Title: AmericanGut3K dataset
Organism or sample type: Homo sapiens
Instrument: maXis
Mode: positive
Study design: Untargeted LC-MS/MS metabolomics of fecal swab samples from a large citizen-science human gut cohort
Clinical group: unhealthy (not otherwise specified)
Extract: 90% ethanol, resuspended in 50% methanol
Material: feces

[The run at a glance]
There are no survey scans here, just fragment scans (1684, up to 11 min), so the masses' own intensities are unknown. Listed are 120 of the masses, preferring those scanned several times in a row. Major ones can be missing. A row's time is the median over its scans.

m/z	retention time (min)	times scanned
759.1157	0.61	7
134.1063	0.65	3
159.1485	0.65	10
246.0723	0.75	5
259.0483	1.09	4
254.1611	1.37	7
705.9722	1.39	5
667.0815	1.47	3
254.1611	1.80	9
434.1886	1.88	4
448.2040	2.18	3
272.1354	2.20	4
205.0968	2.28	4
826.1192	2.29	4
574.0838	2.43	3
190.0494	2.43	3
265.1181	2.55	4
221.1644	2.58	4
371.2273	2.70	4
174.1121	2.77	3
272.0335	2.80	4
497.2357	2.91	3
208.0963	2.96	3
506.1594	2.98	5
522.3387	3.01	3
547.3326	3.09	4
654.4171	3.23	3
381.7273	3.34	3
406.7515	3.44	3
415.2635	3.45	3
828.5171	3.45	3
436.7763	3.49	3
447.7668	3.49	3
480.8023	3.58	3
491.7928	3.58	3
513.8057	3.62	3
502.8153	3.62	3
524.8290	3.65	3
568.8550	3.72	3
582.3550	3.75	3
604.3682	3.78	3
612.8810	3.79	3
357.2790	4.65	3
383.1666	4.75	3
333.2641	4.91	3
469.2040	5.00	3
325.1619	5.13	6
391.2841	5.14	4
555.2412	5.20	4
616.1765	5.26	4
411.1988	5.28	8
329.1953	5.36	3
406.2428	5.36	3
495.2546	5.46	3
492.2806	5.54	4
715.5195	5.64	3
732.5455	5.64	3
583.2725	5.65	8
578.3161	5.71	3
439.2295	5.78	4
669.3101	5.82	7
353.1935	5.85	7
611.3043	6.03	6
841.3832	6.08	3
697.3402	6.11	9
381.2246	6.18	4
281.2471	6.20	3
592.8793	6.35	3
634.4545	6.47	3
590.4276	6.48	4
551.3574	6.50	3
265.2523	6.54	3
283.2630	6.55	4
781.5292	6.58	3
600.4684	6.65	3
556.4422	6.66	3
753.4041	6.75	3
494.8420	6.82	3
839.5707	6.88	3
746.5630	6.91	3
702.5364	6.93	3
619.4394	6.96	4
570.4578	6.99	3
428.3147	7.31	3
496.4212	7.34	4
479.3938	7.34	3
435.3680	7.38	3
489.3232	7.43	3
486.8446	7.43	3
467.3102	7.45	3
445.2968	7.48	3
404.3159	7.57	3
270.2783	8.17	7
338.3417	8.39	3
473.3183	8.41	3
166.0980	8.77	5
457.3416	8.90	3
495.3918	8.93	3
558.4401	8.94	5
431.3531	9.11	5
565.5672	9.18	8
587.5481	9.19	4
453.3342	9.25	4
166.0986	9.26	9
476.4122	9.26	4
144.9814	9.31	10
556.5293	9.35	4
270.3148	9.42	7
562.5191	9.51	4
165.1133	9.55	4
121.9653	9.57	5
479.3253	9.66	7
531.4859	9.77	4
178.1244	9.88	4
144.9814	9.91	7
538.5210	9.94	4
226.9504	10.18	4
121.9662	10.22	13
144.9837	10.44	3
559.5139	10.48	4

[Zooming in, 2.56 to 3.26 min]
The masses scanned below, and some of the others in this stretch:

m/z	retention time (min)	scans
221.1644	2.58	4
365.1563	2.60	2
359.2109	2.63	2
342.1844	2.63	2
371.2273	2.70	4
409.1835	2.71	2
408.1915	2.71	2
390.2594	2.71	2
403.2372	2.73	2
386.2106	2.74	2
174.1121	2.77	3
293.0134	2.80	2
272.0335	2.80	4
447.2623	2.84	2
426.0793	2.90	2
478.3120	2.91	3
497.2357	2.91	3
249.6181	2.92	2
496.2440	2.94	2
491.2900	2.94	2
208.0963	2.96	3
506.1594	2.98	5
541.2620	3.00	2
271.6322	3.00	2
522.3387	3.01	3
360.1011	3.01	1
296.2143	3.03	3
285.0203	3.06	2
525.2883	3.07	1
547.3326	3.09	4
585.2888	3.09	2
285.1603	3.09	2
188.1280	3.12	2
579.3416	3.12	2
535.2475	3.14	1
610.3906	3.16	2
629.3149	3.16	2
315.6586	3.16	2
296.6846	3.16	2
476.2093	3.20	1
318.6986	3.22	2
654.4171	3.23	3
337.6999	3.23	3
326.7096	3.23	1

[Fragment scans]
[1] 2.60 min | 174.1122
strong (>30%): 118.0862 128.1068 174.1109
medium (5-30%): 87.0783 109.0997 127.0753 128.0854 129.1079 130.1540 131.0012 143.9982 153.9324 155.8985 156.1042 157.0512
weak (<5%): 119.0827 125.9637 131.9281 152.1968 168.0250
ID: Ion C8H16NO3+, likely [M+H]+ of C8H15NO3; structure open. Likely class: Carboxylic acids and derivatives. This scan alone may not settle the call.
Peak assignments: 174.1109 = precursor | 128.1068 = C7H14NO+ loss of CH2O2 | 127.0753 = C7H11O2+ loss of CH5NO | 118.0862 = C5H12NO2+ loss of C3H4O
Structure candidates for C8H15NO3 [M+H]+, most likely first: N-acetyl-l-leucine, CC(=O)NC(CC(C)C)C(=O)O 46% | N-Acetyl-allo-isoleucine, CCC(C)C(NC(C)=O)C(=O)O 9% | N-acetyl-d-norleucine, CCCCC(NC(C)=O)C(=O)O 3% | none of these 42%

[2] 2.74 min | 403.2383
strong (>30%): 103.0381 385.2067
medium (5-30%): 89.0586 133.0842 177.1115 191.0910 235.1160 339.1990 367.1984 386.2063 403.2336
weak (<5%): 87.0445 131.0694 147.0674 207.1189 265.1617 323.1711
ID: Probably not a sample metabolite as such: magnesium adduct ion, MgC14H36N4O6Na+.

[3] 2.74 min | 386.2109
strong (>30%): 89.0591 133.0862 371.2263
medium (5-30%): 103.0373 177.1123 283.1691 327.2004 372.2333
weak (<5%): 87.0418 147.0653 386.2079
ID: Low-mass fragments fit 89.0591 C4H9O2+.

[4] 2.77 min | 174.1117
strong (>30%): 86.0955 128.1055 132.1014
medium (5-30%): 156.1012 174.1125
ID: Neutral formula C8H15NO3 ([M+H]+); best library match N-acetyl-l-leucine, SMILES CC(=O)NC(CC(C)C)C(=O)O. A positional isomer or stereoisomer could give the same spectrum.
Peak assignments: 174.1125 = precursor | 156.1012 = C8H14NO2+ loss of H2O | 132.1014 = C6H14NO2+ loss of C2H2O | 128.1055 = C7H14NO+ loss of CH2O2 | 86.0955 = C5H12N+ loss of C3H4O3

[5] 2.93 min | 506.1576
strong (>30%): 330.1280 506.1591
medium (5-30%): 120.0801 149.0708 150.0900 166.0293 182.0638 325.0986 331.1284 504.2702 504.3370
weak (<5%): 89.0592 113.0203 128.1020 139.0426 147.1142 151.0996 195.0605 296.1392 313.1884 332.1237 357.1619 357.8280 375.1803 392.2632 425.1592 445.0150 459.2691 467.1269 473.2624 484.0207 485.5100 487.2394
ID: Low-mass fragments fit 120.0801 C8H10N+, 89.0592 C4H9O2+.

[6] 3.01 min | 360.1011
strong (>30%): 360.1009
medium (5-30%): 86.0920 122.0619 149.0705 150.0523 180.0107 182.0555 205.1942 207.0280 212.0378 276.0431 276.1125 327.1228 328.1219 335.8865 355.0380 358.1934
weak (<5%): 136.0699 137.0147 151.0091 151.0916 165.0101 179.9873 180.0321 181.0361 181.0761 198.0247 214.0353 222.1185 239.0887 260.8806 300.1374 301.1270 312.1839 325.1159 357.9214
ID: Tentative composition C17H18N3O4S+. This scan alone may not settle the call.

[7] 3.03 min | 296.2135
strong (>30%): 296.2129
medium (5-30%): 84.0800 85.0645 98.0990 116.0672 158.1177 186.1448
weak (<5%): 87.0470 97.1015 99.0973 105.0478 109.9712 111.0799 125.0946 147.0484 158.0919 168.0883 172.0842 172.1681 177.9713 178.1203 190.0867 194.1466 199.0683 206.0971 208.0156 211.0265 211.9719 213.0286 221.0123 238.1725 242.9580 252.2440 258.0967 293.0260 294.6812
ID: Low-mass fragments fit 97.1015 C7H13+, 84.0800 C5H10N+.

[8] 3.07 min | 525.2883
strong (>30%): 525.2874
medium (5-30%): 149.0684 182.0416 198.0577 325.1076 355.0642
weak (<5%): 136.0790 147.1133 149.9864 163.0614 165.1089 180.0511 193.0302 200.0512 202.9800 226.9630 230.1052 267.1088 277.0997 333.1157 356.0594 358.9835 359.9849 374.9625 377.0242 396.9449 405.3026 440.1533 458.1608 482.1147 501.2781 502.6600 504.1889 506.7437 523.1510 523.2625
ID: Tentative composition C22H46NaO12+. This ion alone may not settle the call.

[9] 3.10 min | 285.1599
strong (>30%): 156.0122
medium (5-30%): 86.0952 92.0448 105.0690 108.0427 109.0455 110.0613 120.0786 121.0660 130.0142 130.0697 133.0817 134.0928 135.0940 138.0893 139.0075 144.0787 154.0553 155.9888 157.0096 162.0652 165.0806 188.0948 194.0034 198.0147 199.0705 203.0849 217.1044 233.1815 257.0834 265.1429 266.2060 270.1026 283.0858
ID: Low-mass fragments fit 105.0690 C8H9+, 86.0952 C5H12N+.

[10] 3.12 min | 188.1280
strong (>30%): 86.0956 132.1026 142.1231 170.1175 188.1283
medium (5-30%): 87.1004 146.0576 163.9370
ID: Ion C9H18NO3+, likely [M+H]+ of C9H17NO3; structure open. Likely class: Carboxylic acids and derivatives. This scan alone may not settle the call.
Peak assignments: 188.1283 = precursor | 170.1175 = C9H16NO2+ loss of H2O | 142.1231 = C8H16NO+ loss of CH2O2 | 86.0956 = C5H12N+

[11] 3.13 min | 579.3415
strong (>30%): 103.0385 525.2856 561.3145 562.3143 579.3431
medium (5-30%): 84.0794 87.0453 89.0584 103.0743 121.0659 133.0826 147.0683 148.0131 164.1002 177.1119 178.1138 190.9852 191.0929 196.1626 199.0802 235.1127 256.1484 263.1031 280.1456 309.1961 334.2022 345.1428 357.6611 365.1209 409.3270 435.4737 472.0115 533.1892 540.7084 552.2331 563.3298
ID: Mass differences fit NH3 to 562.3143. Low-mass fragments fit 103.0385 C4H7O3+, 89.0584 C4H9O2+, 84.0794 C5H10N+.

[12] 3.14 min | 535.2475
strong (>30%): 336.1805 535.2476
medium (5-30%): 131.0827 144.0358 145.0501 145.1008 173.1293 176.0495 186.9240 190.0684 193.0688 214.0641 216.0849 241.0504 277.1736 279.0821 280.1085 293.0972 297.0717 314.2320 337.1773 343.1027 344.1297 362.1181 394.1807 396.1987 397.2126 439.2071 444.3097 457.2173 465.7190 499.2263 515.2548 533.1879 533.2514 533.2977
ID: Mass differences fit 2 H2O to 499.2263. Low-mass fragments fit 145.1008 C11H13+.

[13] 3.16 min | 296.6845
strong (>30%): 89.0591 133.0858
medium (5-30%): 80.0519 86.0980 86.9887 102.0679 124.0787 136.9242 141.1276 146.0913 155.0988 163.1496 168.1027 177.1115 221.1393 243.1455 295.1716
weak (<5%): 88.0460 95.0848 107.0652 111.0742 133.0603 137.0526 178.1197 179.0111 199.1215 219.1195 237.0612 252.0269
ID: Low-mass fragments fit 89.0591 C4H9O2+.

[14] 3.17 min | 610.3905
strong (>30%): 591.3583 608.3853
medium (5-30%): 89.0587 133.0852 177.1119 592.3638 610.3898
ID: [M+NH4]+ of C26H54O14, probably HO-PEG13-OH, OCCOCCOCCOCCOCCOCCOCCOCCOCCOCCOCCOCCOCCO. The selected precursor is its M+2 isotope peak.

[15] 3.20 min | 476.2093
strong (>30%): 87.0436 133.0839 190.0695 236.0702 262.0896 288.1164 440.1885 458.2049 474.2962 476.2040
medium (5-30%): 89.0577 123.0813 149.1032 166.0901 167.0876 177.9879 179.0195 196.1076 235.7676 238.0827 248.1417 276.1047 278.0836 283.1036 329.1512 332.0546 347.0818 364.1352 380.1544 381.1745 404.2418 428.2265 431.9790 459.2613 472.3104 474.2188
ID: Mass differences fit 2 H2O to 440.1885. Low-mass fragments fit 87.0436 C4H7O2+.

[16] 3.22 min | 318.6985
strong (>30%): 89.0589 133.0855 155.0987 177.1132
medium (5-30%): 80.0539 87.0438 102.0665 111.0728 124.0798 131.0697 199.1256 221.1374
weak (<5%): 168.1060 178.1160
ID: Low-mass fragments fit 89.0589 C4H9O2+, 87.0438 C4H7O2+.

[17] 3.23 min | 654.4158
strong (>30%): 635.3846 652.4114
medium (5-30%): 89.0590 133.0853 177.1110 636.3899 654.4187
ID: [M+NH4]+ of C28H58O15, probably HO-PEG14-OH, OCCOCCOCCOCCOCCOCCOCCOCCOCCOCCOCCOCCOCCOCCO. The selected precursor is its M+2 isotope peak.

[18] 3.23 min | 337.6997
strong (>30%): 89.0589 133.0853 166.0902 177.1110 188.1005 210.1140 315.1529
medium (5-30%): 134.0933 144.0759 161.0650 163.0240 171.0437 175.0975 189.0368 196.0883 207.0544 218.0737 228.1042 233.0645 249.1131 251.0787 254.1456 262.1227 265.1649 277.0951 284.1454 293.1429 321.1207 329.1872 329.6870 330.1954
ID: Low-mass fragments fit 89.0589 C4H9O2+.

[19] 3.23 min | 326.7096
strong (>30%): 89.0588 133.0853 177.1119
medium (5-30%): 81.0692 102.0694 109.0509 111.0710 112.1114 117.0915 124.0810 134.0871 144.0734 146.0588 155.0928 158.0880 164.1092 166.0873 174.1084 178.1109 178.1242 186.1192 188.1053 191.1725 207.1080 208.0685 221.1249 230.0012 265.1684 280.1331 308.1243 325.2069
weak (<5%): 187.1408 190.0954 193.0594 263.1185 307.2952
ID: Low-mass fragments fit 117.0915 C6H13O2+, 112.1114 C7H14N+, 89.0588 C4H9O2+, 81.0692 C6H9+.

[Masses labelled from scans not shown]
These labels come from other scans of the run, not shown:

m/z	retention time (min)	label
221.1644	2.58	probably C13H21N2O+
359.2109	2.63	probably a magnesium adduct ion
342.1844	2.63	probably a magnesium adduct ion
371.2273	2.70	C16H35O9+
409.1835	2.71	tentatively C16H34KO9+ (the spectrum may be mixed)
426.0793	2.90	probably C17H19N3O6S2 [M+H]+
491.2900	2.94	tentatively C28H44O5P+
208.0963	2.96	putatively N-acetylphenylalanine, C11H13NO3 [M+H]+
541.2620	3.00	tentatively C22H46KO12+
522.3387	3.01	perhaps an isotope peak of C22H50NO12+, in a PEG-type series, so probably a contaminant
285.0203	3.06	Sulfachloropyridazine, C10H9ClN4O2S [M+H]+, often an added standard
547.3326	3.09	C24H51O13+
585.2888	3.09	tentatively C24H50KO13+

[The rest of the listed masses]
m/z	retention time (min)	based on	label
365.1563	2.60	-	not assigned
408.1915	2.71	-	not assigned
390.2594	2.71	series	likely an ethoxylated polymer, one of a series 44.026 Da apart in neutral mass
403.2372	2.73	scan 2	probably a magnesium adduct ion
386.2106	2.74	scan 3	not assigned
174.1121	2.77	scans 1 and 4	putatively N-acetyl-l-leucine or an isomer, C8H15NO3 [M+H]+
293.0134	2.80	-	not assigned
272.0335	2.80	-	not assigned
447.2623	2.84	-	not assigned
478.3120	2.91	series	likely an ethoxylated polymer, one of a series 44.026 Da apart in neutral mass
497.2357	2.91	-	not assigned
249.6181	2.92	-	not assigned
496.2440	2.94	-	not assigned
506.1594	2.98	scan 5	not assigned
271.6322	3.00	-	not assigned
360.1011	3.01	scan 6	tentatively C17H18N3O4S+
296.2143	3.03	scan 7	not assigned
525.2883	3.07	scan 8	tentatively C22H46NaO12+
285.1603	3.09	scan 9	not assigned
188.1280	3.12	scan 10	probably C9H17NO3 [M+H]+
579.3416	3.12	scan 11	not assigned
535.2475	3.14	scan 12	not assigned
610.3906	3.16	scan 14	perhaps an isotope peak of C26H58NO14+
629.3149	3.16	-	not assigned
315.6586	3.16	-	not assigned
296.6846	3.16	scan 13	not assigned
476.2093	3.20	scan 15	not assigned
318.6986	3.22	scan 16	not assigned
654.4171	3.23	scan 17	perhaps an isotope peak of C28H62NO15+
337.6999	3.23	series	likely an ethoxylated polymer, one of a series 44.026 Da apart in neutral mass
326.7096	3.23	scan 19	not assigned